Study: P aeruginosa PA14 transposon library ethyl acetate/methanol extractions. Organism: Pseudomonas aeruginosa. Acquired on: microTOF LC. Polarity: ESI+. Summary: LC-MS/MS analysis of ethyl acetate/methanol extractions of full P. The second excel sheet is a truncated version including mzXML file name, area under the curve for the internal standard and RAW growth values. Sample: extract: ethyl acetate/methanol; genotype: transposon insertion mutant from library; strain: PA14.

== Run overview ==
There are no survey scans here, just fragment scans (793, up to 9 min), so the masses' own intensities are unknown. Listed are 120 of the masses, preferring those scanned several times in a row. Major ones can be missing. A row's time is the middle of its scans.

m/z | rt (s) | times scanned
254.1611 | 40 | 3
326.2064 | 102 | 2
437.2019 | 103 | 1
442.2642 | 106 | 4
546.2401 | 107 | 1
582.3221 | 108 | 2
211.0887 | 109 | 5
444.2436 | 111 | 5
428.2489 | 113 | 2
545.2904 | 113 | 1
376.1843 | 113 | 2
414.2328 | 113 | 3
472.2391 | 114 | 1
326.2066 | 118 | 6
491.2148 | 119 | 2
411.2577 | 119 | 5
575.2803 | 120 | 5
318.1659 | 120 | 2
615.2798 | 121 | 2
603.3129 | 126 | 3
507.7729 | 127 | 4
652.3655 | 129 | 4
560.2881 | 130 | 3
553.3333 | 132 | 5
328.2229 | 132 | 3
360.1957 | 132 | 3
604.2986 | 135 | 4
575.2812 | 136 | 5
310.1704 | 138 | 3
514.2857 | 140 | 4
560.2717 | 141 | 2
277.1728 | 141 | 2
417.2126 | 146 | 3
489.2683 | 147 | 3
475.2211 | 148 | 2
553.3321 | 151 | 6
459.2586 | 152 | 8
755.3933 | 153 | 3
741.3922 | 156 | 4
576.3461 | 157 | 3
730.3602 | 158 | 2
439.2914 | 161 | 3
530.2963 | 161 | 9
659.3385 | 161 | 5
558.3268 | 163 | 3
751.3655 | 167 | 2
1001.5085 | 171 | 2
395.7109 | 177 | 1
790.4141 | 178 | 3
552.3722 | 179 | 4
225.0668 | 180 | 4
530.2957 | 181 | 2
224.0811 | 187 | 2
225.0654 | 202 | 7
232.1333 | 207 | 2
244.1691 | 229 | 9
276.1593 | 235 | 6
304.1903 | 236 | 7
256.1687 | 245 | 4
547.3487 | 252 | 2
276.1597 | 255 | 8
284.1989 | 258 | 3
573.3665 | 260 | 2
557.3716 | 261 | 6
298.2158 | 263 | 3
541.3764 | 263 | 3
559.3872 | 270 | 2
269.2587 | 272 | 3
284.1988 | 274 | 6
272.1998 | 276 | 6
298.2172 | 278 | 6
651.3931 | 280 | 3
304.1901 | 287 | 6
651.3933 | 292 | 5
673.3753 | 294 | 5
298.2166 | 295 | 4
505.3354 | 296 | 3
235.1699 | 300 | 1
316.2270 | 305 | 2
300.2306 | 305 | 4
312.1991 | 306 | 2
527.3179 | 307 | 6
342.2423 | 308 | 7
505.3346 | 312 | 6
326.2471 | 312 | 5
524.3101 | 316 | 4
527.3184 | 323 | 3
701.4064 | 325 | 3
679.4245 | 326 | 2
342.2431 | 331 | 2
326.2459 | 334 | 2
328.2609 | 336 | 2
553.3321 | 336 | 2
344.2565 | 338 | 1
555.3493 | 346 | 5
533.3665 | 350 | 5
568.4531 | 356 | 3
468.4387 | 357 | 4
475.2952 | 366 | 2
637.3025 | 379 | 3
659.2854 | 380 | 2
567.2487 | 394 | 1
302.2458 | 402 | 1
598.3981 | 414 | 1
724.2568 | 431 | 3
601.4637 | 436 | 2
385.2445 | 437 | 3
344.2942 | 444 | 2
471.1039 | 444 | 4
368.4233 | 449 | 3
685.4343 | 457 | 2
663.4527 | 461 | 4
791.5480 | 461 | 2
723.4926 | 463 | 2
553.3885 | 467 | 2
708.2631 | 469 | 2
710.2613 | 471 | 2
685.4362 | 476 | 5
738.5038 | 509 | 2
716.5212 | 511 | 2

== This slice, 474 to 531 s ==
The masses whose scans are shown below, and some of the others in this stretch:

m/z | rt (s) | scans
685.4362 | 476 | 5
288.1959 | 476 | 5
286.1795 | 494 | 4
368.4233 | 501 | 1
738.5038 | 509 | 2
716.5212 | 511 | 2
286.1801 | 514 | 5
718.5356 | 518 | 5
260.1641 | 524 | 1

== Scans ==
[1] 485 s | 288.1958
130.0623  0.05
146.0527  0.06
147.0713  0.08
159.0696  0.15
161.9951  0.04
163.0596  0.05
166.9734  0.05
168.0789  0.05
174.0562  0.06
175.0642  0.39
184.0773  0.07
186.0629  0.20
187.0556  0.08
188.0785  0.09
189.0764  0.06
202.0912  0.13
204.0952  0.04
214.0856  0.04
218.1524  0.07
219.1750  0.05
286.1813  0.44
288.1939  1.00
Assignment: Ion formula probably C18H26NO2+.

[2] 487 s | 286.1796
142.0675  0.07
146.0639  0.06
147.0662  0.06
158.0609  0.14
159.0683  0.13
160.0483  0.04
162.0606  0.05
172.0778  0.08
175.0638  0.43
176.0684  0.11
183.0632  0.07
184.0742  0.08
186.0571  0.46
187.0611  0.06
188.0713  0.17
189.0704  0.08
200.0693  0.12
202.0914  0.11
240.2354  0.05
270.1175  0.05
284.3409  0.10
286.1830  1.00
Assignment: Likely formula C18H23NO2 ([M+H]+, ion C18H24NO2+).

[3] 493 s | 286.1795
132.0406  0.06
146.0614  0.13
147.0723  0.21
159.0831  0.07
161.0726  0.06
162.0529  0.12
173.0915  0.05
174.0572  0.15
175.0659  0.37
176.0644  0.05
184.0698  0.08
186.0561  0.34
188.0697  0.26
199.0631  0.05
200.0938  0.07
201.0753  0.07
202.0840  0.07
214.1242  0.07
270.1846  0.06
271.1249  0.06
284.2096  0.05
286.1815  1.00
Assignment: Likely formula C18H23NO2 ([M+H]+, ion C18H24NO2+).

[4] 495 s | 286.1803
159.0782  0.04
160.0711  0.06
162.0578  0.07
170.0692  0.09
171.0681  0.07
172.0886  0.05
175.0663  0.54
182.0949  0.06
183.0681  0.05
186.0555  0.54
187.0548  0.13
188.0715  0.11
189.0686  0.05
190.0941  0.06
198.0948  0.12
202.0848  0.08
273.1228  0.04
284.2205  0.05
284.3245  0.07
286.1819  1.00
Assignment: Ion formula probably C18H24NO2+. This scan alone may not settle the call.

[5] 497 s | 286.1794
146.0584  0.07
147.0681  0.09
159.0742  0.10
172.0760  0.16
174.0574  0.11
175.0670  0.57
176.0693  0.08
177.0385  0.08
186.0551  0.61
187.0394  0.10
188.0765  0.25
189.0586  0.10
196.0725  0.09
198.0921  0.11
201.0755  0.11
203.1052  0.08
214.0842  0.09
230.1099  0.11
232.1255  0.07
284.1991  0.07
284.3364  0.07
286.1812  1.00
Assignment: Likely formula C18H23NO2 ([M+H]+, ion C18H24NO2+).

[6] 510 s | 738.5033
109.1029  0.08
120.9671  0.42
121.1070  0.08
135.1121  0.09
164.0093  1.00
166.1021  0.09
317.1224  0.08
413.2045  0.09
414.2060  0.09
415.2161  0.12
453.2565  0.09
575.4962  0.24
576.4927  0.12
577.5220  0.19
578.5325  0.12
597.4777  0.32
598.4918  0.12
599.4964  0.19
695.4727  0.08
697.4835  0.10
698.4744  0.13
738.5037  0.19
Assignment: Tentatively the lipid PE 34:2 (C39H74NO8P, [M+Na]+).
Peak assignments: m/z 109.1029 C8H13+; m/z 120.9671 C2H2O4P+; m/z 738.5037 C39H74NNaO8P+ precursor

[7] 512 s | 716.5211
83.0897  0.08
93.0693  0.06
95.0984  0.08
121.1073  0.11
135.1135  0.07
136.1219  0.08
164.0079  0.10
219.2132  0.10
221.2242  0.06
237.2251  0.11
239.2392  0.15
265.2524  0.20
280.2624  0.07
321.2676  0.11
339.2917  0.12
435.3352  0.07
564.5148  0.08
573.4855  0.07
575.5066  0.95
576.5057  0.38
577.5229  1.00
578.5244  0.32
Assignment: Appears at about the same time as scan 6, and the two masses fit one molecule, C39H74NO8P, as [M+Na]+ there and [M+H]+ here. Likely the lipid PE 34:2 (C39H74NO8P, [M+H]+).
Peak assignments: m/z 93.0693 C7H9+; m/z 219.2132 C16H27+; m/z 221.2242 C16H29+; m/z 239.2392 C16H31O+; m/z 265.2524 C18H33O+; m/z 280.2624 C18H34NO+; m/z 564.5148 C32H71NO4P+; m/z 575.5066 C37H67O4+; m/z 576.5057 C33H71NO4P+; m/z 577.5229 C37H69O4+

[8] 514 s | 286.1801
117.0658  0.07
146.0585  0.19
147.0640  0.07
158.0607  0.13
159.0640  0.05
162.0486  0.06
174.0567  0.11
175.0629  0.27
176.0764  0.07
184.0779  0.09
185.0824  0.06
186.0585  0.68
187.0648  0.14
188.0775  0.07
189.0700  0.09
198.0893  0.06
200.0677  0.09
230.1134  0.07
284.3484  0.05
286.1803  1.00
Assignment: Ion formula probably C18H24NO2+. This scan alone may not settle the call.

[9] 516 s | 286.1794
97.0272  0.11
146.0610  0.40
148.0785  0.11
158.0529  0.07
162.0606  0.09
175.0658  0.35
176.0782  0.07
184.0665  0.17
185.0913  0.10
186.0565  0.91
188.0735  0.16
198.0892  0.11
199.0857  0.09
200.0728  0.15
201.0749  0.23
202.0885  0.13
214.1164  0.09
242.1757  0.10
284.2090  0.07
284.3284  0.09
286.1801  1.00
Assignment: Likely formula C18H23NO2 ([M+H]+, ion C18H24NO2+).
Peak assignments: m/z 97.0272 C5H5O2+; m/z 146.0610 C9H8NO+; m/z 186.0565 C11H8NO2+; m/z 198.0892 C13H12NO+ (loss of C5H12O); m/z 200.0728 C12H10NO2+ (loss of C6H14); m/z 202.0885 C12H12NO2+ (loss of C6H12); m/z 286.1801 C18H24NO2+ precursor
Candidates for C18H23NO2 [M+H]+, with the chance of each: 1-hydroxy-2-(non-1-en-1-yl)quinolin-4-one, CCCCCCCC=Cc1cc(=O)c2ccccc2n1O, p=44%; 1-hydroxy-2-[(E)-non-2-enyl]quinolin-4-one, CCCCCCC=CCc1cc(=O)c2ccccc2n1O, p=7%; 2-tert-butyl-9-ethoxy-2,3-dihydro-1H-pyrano[2,3-c]quinoline, CCOc1ccc2ncc3c(c2c1)CC(C(C)(C)C)CO3, p=4%; none of these, p=45%

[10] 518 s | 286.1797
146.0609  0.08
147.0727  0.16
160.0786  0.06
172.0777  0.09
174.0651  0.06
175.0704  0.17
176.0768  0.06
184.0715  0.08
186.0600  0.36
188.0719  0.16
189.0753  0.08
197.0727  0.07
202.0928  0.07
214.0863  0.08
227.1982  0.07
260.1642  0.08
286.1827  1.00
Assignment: Ion formula probably C18H24NO2+. This scan alone may not settle the call.

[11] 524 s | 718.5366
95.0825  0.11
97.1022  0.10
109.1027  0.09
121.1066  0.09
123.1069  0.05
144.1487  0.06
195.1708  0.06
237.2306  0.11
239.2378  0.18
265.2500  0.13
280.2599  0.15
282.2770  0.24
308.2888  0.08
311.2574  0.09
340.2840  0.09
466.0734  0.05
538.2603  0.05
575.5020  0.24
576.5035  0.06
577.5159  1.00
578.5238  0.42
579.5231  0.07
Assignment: Tentatively the lipid PE 34:1 (C39H76NO8P, [M+H]+). This scan alone may not settle the call.
Peak assignments: m/z 97.1022 C7H13+; m/z 109.1027 C8H13+; m/z 239.2378 C16H31O+; m/z 265.2500 C18H33O+; m/z 282.2770 C18H36NO+; m/z 311.2574 C19H35O3+; m/z 340.2840 C20H38NO3+; m/z 575.5020 C37H67O4+; m/z 577.5159 C37H69O4+; m/z 578.5238 C33H73NO4P+

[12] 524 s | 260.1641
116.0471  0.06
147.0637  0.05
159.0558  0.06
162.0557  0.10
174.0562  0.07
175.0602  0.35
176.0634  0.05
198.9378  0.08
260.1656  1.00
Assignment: Ion formula probably C16H22NO2+.

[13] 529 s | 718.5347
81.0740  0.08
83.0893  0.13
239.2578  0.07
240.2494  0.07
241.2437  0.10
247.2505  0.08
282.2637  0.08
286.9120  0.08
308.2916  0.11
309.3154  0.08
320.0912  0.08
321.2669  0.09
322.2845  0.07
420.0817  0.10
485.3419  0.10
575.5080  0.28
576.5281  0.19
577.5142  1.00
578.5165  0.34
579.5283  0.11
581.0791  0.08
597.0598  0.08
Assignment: Likely the lipid PE 34:1 (C39H76NO8P, [M+H]+).
Peak assignments: m/z 308.2916 C20H38NO+; m/z 309.3154 C21H41O+; m/z 575.5080 C37H67O4+

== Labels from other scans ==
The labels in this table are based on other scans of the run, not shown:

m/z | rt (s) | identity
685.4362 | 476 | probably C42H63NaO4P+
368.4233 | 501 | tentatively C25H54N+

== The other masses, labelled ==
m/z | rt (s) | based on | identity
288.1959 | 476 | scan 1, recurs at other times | tentatively C18H26NO2+ (perhaps background, or a peak's tail)
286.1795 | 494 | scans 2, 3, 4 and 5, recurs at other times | probably C18H23NO2 [M+H]+ (perhaps background, or a peak's tail)
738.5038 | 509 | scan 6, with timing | probably [M+Na]+ of the molecule that gives 716.5212 (likely PE 34:2)
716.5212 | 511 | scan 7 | likely PE 34:2, C39H74NO8P [M+H]+
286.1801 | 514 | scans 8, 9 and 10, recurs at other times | probably C18H23NO2 [M+H]+ (perhaps background, or a peak's tail)
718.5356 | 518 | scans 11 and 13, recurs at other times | likely PE 34:1, C39H76NO8P [M+H]+ (perhaps background, or a peak's tail)
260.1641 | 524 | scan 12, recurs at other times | tentatively C16H22NO2+ (perhaps background, or a peak's tail)

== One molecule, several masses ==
- At 511 s, 2 masses probably come from one molecule, likely PE 34:2 (C39H74NO8P): 716.5212 [M+H]+ and 738.5038 [M+Na]+.